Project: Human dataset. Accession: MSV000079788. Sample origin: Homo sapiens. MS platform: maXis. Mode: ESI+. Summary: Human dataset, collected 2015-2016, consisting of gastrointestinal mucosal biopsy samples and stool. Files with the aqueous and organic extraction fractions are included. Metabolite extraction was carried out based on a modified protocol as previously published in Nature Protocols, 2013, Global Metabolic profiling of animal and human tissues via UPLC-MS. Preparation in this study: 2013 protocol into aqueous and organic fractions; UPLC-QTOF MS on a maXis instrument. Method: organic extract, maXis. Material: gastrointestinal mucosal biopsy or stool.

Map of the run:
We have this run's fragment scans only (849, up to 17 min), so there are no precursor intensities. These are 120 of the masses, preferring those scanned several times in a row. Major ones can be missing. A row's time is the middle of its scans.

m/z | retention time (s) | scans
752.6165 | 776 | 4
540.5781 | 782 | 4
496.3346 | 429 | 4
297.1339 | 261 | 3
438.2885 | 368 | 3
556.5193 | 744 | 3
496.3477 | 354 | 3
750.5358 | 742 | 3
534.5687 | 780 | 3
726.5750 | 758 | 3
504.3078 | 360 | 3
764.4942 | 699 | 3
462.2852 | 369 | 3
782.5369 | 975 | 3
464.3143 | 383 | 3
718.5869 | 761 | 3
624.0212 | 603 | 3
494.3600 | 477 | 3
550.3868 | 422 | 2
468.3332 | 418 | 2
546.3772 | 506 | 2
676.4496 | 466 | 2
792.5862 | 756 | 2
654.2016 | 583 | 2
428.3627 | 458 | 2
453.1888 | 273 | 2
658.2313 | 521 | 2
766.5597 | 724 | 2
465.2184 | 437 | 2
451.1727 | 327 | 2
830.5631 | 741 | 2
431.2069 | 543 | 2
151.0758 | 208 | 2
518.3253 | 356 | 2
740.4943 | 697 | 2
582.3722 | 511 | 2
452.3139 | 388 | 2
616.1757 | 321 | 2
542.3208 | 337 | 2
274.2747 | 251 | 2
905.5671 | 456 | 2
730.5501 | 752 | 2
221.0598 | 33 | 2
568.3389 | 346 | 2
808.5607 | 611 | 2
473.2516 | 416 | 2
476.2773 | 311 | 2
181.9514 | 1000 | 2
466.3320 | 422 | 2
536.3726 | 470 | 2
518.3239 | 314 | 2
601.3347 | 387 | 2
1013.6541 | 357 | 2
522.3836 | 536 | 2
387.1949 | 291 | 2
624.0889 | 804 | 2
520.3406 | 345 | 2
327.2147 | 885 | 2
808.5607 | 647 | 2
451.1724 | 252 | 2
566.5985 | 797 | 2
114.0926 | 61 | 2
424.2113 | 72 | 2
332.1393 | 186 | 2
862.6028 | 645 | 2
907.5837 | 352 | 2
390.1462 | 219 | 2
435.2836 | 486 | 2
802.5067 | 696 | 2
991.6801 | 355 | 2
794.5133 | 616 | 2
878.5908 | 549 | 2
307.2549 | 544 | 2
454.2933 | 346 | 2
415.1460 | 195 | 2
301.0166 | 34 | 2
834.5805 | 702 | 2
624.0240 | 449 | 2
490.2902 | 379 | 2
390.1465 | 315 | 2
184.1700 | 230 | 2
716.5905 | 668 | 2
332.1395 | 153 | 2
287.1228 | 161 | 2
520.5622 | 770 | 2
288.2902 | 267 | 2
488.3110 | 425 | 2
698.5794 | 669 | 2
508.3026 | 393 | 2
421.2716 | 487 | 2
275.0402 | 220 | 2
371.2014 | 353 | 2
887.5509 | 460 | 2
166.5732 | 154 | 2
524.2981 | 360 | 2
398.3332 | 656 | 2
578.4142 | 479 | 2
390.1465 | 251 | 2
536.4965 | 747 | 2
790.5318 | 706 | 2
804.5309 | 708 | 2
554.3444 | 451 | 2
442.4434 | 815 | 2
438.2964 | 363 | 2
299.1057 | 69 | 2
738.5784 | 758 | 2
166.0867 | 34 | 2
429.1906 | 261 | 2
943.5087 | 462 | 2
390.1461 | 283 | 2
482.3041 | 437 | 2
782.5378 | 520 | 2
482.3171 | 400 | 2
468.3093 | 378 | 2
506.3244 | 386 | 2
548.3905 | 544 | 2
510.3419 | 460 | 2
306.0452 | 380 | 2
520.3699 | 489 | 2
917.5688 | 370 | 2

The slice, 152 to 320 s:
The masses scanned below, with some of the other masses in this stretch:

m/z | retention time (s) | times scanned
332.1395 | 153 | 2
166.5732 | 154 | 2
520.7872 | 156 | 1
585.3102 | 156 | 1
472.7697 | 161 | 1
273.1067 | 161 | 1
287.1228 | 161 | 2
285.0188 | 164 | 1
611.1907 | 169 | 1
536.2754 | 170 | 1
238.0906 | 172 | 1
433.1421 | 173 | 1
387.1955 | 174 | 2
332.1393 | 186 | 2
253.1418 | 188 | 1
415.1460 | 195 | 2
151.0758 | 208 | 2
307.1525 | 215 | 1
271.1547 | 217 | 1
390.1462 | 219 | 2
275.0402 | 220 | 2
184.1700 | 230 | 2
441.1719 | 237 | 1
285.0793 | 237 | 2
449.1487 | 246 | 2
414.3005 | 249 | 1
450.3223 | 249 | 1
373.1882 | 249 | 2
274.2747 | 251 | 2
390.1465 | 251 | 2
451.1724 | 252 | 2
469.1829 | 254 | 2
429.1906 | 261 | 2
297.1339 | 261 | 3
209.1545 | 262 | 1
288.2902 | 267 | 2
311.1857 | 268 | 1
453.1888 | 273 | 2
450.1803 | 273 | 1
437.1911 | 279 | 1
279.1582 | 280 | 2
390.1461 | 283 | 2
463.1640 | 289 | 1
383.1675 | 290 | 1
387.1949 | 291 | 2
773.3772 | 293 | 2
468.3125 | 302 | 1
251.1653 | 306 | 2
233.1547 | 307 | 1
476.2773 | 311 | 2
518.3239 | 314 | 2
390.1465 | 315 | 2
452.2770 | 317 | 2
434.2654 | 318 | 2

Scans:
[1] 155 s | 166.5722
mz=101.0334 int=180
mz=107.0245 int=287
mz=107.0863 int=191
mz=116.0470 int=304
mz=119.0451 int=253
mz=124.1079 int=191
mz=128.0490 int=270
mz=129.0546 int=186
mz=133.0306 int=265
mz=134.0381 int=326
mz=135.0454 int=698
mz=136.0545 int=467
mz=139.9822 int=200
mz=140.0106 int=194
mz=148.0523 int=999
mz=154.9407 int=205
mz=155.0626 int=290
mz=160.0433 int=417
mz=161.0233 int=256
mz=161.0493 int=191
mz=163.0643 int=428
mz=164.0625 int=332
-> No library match. No formula scored well.

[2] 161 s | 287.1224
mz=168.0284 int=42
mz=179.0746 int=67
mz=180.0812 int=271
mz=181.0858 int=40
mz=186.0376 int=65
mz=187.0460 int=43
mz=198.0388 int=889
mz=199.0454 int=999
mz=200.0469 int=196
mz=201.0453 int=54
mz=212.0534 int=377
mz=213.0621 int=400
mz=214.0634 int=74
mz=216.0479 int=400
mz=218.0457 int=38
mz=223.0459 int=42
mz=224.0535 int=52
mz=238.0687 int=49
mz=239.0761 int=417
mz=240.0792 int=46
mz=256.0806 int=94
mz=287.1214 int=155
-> Ion formula probably C16H19N2OS+. Estimated probability 0.59. Likely class: Benzothiazines.
Fragment ions: 287.1214: C16H19N2OS+ (precursor) | 256.0806: C15H14NOS+ | 238.0687: C15H12NS+ | 224.0535: C14H10NS+ | 216.0479: C12H10NOS+ | 212.0534: C13H10NS+ | 198.0388: C12H8NS+ | 186.0376: C11H8NS+ | 180.0812: C13H10N+
Candidates for C16H18N2OS [M+H]+, with the chance of each: N-methyl-1-(5-oxophenothiazin-10-yl)propan-2-amine, CNC(C)CN1c2ccccc2S(=O)c2ccccc21 (0.36) | not listed (0.64)

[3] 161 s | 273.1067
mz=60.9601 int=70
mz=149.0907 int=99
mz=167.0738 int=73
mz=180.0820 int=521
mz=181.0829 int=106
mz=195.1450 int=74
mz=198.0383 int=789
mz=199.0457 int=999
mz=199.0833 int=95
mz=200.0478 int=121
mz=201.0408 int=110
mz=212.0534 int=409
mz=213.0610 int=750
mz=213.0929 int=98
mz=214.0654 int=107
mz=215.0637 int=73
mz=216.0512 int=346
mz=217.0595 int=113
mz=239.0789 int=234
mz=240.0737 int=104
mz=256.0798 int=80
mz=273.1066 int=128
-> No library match. Tentative formulas, best first: C11H17N2O6+ 0.40. By mass alone: 149.0907 C5H13N2O3+.

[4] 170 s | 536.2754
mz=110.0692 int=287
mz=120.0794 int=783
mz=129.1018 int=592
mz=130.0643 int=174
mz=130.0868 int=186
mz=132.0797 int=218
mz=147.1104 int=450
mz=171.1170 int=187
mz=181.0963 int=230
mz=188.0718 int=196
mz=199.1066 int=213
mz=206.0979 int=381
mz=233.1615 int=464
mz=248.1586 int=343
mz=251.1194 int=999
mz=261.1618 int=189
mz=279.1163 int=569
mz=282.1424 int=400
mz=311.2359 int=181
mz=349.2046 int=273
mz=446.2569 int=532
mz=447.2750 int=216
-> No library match. No formula scored well.

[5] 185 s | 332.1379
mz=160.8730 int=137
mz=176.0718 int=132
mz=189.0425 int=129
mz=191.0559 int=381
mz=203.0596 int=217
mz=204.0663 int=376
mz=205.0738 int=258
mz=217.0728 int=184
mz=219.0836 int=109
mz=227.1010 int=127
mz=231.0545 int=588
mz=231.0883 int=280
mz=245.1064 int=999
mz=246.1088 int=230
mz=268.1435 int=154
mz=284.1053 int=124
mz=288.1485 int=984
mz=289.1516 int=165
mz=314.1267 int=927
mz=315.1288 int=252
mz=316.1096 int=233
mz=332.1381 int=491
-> Ion C17H19FN3O3+, likely [M+H]+ of C17H18FN3O3; structure open. Estimated probability 0.96. Likely class: Quinolines and derivatives.
Fragment ions: 332.1381: C17H19FN3O3+ (precursor) | 316.1096: C16H15FN3O3+ | 314.1267: C17H17FN3O2+ | 288.1485: C16H19FN3O+ | 231.0545: C12H8FN2O2+ | 219.0836: C13H12FO2+ | 204.0663: C11H10NO3+

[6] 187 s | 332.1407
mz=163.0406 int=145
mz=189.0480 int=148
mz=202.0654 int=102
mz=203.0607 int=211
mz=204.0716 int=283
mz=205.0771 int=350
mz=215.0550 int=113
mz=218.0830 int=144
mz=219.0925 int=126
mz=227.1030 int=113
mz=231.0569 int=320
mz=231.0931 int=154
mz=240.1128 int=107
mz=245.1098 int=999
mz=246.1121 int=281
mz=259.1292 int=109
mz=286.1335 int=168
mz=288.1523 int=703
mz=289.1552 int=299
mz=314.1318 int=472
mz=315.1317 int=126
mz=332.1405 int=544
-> Ion C17H19FN3O3+, likely [M+H]+ of C17H18FN3O3; structure open. Estimated probability 1.00. Likely class: Quinolines and derivatives.
Fragment ions: 332.1405: C17H19FN3O3+ (precursor) | 314.1318: C17H17FN3O2+ | 288.1523: C16H19FN3O+ | 286.1335: C16H17FN3O+ | 231.0569: C12H8FN2O2+ | 218.0830: C12H12NO3+ | 163.0406: C9H7O3+

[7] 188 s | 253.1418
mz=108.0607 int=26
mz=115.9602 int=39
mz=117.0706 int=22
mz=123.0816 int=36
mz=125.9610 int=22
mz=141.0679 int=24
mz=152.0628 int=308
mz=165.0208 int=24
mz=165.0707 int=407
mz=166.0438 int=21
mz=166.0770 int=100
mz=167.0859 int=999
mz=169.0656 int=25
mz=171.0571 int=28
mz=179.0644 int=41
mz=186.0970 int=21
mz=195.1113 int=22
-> Ion formula probably C14H21O4+. A better scan would help confirm this. Estimated probability 0.67.
Fragment ions: 167.0859: C13H11+ | 165.0707: C13H9+

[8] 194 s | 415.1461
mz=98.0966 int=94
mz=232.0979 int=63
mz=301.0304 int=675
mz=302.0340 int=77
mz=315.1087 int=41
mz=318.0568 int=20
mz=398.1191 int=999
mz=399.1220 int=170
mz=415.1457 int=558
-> [M+H]+ of flecainide (C17H20F6N2O3); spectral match. O=C(NCC1CCCCN1)c1cc(OCC(F)(F)F)ccc1OCC(F)(F)F. Belongs to Benzenoids / Benzene and substituted derivatives.
Fragment ions: 415.1457: C17H21F6N2O3+ (precursor) | 398.1191: C17H18F6NO3+ | 318.0568: C11H10F6NO3+ from *NC(=O)c1cc(OCC(F)(F)F)ccc1OCC(F)(F)F | 301.0304: C11H7F6O3+ from *C(=O)c1cc(OCC(F)(F)F)ccc1OCC(F)(F)F | 232.0979: C8H14F4NO2+

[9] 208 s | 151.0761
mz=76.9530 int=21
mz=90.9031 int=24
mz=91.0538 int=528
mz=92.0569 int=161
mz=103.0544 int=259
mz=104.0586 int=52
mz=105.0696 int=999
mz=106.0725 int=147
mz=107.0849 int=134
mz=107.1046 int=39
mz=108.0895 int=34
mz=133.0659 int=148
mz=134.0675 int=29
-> Ion C9H11O2+, likely [M+H]+ of C9H10O2; structure open. Estimated probability 0.99. Likely class: Benzene and substituted derivatives.
Fragment ions: 133.0659: C9H9O+ | 107.0849: C8H11+ | 105.0696: C8H9+ | 103.0544: C8H7+ | 91.0538: C7H7+
Candidates for C9H10O2 [M+H]+, with the chance of each: 3,5-dimethylbenzoic acid, Cc1cc(C)cc(C(=O)O)c1 (0.12) | 3,4-Dimethylbenzoic acid, Cc1ccc(C(=O)O)cc1C (0.05) | 2,4-dimethylbenzoic acid, Cc1ccc(C(=O)O)c(C)c1 (0.04) | not listed (0.79)

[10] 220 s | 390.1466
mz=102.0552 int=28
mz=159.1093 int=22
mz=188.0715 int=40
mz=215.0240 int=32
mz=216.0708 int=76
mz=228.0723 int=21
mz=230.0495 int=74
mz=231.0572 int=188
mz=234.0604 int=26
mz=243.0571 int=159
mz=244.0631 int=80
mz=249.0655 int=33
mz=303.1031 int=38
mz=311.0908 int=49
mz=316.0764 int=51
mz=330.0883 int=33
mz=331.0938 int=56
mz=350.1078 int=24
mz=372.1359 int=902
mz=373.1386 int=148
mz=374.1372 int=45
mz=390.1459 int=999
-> Ion C19H21FN3O5+, likely [M+H]+ of C19H20FN3O5; structure open. Estimated probability 0.95. Likely class: Quinolines and derivatives.
Fragment ions: 390.1459: C19H21FN3O5+ (precursor) | 372.1359: C19H19FN3O4+ | 311.0908: C18H15O5+ | 303.1031: C17H16FO4+ | 231.0572: C12H8FN2O2+
Candidates for C19H20FN3O5 [M+H]+, with the chance of each: COC(=O)N1CCN(c2cc3c(cc2F)c(=O)c(C(=O)O)cn3C2CC2)CC1 (0.16) | not listed (0.84)

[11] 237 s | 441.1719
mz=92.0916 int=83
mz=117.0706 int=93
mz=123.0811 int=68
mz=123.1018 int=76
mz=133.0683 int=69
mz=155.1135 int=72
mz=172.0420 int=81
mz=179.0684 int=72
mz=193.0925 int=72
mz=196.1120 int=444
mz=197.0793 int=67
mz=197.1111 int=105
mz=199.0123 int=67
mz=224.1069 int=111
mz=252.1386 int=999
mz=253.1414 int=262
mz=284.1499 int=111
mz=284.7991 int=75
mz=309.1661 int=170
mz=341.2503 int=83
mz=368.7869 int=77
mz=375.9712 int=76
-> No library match. No formula scored well. By mass alone: 117.0706 C9H9+.

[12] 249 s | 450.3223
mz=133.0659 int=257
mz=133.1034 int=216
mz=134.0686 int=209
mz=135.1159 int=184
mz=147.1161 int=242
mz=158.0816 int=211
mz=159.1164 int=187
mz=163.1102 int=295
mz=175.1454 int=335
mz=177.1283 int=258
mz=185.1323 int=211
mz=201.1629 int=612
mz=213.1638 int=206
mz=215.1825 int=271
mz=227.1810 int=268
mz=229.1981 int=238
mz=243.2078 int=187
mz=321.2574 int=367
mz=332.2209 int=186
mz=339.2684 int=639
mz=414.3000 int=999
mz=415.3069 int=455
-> Glycoursodeoxycholic acid, CC(CCC(=O)NCC(=O)O)C1CCC2C3C(O)CC4CC(O)CCC4(C)C3CCC12C or a close isomer (C26H43NO5, [M+H]+). Estimated probability 0.93. Likely class: Steroids and steroid derivatives.
Fragment ions: 414.3000: C26H40NO3+ | 339.2684: C24H35O+ | 332.2209: C20H30NO3+ | 321.2574: C24H33+ | 227.1810: C17H23+ | 213.1638: C16H21+ | 201.1629: C15H21+ | 185.1323: C14H17+ | 177.1283: C12H17O+ | 163.1102: C11H15O+ | 159.1164: C12H15+ | 158.0816: C7H12NO3+ | 147.1161: C11H15+ | 135.1159: C10H15+ | 133.0659: C9H9O+
Candidates for C26H43NO5 [M+H]+, with the chance of each: Glycoursodeoxycholic acid, CC(CCC(=O)NCC(=O)O)C1CCC2C3C(O)CC4CC(O)CCC4(C)C3CCC12C (0.30) | glycodeoxycholic acid, CC(CCC(=O)NCC(=O)O)C1CCC2C3CCC4CC(O)CCC4(C)C3CC(O)C12C (0.06) | Glycohyodeoxycholic acid, CC(CCC(=O)NCC(=O)O)C1CCC2C3CC(O)C4CC(O)CCC4(C)C3CCC12C (0.05) | not listed (0.59)

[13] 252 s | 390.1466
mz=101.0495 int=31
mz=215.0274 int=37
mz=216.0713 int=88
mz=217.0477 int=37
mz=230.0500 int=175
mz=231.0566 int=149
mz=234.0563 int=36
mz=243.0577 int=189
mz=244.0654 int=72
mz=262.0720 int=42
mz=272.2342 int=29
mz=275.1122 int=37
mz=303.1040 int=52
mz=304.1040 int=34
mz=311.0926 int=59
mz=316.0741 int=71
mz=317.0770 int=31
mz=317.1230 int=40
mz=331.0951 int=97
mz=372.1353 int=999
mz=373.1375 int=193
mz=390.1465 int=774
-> Ion C19H21FN3O5+, likely [M+H]+ of C19H20FN3O5; structure open. Estimated probability 0.95. Likely class: Quinolines and derivatives.
Fragment ions: 390.1465: C19H21FN3O5+ (precursor) | 372.1353: C19H19FN3O4+ | 331.0951: C18H16FO5+ | 316.0741: C15H11FN3O4+ | 311.0926: C18H15O5+ | 303.1040: C17H16FO4+ | 262.0720: C13H12NO5+ | 231.0566: C12H8FN2O2+
Candidates for C19H20FN3O5 [M+H]+, with the chance of each: COC(=O)N1CCN(c2cc3c(cc2F)c(=O)c(C(=O)O)cn3C2CC2)CC1 (0.16) | not listed (0.84)

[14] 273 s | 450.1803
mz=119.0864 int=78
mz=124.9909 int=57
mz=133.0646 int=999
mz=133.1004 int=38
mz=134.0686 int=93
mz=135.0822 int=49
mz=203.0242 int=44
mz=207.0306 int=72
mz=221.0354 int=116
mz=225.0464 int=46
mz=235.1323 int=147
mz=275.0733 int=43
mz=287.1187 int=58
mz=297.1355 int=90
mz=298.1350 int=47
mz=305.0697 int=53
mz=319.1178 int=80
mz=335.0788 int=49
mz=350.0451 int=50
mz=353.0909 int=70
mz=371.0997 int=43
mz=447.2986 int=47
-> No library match. Tentative formulas, best first: C19H32NO9S+ 0.10.

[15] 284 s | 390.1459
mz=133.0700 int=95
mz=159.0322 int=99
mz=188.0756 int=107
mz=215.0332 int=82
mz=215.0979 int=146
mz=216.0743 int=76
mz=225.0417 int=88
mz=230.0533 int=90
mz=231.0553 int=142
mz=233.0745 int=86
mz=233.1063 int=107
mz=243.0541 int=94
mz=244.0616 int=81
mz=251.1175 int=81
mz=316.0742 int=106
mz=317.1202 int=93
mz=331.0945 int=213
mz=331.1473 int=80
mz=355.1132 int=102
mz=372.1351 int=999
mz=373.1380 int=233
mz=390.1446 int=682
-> Ion formula probably C19H21FN3O5+. Estimated probability 0.55.
Fragment ions: 390.1446: C19H21FN3O5+ (precursor) | 372.1351: C19H19FN3O4+ | 331.1473: C18H20FN2O3+ | 331.0945: C18H16FO5+ | 317.1202: C18H18FO4+ | 316.0742: C15H11FN3O4+ | 231.0553: C12H8FN2O2+ | 215.0979: C13H12FN2+
Candidates for C19H20FN3O5 [M+H]+, with the chance of each: COc1c(N2CCC(=NO)CC2)c(F)cc2c(=O)c(C(=O)O)cn(C3CC3)c12 (0.21) | not listed (0.79)

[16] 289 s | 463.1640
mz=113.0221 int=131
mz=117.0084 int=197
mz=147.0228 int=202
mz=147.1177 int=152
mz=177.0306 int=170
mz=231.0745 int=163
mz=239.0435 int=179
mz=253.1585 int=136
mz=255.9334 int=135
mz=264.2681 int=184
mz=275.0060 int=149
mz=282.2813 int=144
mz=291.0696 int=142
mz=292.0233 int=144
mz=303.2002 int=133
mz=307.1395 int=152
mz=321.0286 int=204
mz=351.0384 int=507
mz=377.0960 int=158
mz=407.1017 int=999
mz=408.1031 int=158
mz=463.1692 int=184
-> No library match. No formula scored well. Neutral losses: C4H8 to 407.1017.

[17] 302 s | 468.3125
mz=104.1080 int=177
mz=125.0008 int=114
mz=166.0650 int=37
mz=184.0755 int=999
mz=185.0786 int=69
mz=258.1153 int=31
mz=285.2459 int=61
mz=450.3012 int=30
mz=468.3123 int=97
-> Ion formula C22H47NO7P+; adduct and structure open. Estimated probability 1.00. Likely class: Glycerophospholipids.
Fragment ions: 468.3123: C22H47NO7P+ (precursor) | 184.0755: C12H10NO+ | 125.0008: C2H6O4P+ | 104.1080: C5H14NO+

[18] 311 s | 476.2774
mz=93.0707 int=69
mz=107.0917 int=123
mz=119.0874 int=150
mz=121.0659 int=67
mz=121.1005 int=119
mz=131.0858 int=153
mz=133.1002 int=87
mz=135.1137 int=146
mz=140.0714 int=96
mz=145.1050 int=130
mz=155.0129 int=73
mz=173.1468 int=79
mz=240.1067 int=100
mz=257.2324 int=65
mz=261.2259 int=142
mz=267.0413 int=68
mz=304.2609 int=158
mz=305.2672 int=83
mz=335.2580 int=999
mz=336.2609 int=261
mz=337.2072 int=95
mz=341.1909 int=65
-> Fragments are those of a lysophosphatidylethanolamine. Mass fits LPE 18:3, C23H42NO7P, as [M+H]+.
Fragment ions: 335.2580: C21H35O3+ | 305.2672: C17H37O4+ | 140.0714: C7H10NO2+ | 133.1002: C10H13+ | 131.0858: C10H11+ | 121.1005: C9H13+ | 121.0659: C8H9O+ | 93.0707: C7H9+

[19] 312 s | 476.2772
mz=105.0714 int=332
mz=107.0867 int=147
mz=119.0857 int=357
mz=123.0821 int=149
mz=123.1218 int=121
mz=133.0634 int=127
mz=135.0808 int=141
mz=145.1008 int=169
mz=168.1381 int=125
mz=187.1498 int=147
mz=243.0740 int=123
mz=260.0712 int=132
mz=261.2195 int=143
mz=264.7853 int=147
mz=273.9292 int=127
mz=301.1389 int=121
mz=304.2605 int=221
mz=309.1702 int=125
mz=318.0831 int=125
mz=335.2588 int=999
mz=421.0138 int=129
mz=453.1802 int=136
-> lysophosphatidylethanolamine; LPE 18:3; C23H42NO7P; [M+H]+.
Fragment ions: 335.2588: C21H35O3+ | 301.1389: C11H26O7P+ | 261.2195: C18H29O+ | 187.1498: C14H19+ | 168.1381: C10H18NO+ | 145.1008: C11H13+ | 135.0808: C9H11O+ | 133.0634: C9H9O+ | 123.0821: C8H11O+ | 119.0857: C9H11+ | 107.0867: C8H11+ | 105.0714: C8H9+

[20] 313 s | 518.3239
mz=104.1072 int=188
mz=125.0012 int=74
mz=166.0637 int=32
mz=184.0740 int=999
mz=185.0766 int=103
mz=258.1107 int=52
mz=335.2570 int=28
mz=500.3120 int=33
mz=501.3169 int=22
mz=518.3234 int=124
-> Fragments are those of a lysophosphatidylcholine. Mass fits LPC 18:3, C26H48NO7P, as [M+H]+. The chain is known only by its carbons and double bonds.
Fragment ions: 518.3234: C26H49NO7P+ (precursor) | 125.0012: C2H6O4P+ | 104.1072: C5H14NO+

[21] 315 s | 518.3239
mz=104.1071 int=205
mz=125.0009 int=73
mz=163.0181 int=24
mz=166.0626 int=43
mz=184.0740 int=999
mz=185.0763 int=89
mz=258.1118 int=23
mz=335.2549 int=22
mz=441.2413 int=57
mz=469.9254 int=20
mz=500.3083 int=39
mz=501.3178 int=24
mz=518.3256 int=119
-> Lipid: LPC 18:3 (C26H48NO7P, [M+H]+).
Fragment ions: 518.3256: C26H49NO7P+ (precursor) | 441.2413: C23H38O6P+ | 166.0626: C5H13NO3P+ | 125.0009: C2H6O4P+ | 104.1071: C5H14NO+

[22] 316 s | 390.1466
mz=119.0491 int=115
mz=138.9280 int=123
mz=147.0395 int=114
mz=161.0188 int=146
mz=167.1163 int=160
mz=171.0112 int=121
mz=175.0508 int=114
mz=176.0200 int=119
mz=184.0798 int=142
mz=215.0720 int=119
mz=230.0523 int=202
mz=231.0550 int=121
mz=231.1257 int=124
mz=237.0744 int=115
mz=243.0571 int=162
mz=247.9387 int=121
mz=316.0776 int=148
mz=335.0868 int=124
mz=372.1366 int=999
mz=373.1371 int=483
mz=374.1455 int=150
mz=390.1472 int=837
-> Level 4: C15H17FN9O3+.
Fragment ions: 390.1472: C15H17FN9O3+ (precursor) | 372.1366: C15H15FN9O2+ | 237.0744: C8H9N6O3+

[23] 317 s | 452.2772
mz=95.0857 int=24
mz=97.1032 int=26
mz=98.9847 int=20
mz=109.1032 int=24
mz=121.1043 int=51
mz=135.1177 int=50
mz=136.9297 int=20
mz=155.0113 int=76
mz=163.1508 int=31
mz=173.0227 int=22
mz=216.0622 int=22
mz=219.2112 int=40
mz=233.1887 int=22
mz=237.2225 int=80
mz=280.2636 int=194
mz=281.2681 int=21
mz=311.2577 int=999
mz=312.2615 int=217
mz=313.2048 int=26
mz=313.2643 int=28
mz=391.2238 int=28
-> [M+H]+ of LPE 16:1, C21H42NO7P (rule-based lipid annotation). Double-bond position and branching are not determined.
Fragment ions: 311.2577: C19H35O3+ | 280.2636: C18H34NO+ | 237.2225: C16H29O+ | 135.1177: C10H15+

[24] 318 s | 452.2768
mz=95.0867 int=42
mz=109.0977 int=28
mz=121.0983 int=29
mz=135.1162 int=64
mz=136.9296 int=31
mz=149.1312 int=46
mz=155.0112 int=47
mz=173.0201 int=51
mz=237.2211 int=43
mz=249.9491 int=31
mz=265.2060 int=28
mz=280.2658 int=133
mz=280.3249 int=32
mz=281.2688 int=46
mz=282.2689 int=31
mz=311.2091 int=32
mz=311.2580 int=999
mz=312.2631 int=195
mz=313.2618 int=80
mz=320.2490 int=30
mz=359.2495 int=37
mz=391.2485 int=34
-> lysophosphatidylethanolamine; LPE 16:1; C21H42NO7P; [M+H]+. Double-bond position and branching are not determined.
Fragment ions: 311.2580: C19H35O3+ | 280.2658: C18H34NO+ | 237.2211: C16H29O+ | 173.0201: C3H10O6P+ | 149.1312: C11H17+ | 135.1162: C10H15+ | 95.0867: C7H11+

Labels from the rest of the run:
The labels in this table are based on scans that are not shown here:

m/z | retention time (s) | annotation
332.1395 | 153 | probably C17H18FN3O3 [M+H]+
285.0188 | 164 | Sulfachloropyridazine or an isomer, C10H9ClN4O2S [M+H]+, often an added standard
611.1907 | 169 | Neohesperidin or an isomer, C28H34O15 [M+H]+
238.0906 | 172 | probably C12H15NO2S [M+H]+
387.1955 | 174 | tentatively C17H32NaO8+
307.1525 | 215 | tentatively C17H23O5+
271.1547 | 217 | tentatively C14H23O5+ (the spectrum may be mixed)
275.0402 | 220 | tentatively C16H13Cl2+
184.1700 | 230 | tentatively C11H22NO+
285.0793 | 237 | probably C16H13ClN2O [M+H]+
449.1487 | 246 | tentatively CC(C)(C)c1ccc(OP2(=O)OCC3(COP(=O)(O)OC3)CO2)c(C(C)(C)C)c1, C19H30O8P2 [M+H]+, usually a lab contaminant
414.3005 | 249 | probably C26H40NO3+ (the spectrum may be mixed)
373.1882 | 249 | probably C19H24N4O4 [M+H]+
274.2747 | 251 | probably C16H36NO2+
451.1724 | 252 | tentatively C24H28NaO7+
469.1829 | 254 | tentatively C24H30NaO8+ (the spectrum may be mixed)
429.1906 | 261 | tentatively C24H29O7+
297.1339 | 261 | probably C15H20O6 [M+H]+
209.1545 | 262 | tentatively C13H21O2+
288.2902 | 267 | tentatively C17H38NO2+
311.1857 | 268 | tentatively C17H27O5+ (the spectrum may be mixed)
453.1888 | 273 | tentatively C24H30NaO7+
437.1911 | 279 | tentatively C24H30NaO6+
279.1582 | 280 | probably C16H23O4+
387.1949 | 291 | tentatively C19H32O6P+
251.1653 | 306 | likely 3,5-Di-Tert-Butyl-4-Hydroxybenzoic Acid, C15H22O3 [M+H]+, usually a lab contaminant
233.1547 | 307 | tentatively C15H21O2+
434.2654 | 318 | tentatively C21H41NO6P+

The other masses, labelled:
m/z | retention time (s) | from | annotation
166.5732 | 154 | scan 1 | unknown
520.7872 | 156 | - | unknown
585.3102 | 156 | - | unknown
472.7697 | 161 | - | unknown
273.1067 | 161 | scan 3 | unknown
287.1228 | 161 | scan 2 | tentatively C16H19N2OS+
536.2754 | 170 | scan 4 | unknown
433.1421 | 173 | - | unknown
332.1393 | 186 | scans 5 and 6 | probably C17H18FN3O3 [M+H]+
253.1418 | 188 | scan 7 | tentatively C14H21O4+
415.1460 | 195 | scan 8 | putatively flecainide, C17H20F6N2O3 [M+H]+
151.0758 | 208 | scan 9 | probably C9H10O2 [M+H]+
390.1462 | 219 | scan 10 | probably C19H20FN3O5 [M+H]+
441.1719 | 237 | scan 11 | unknown
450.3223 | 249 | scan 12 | Glycoursodeoxycholic acid or an isomer, C26H43NO5 [M+H]+
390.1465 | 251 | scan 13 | probably C19H20FN3O5 [M+H]+
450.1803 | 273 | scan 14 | unknown
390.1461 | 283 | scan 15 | tentatively C19H21FN3O5+
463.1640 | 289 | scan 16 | unknown
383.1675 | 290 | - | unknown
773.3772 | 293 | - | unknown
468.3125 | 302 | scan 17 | C22H47NO7P+
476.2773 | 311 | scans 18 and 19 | LPE 18:3, C23H42NO7P [M+H]+
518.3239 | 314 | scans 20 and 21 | LPC 18:3, C26H48NO7P [M+H]+
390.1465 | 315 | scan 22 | C15H17FN9O3+
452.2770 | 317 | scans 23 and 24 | LPE 16:1, C21H42NO7P [M+H]+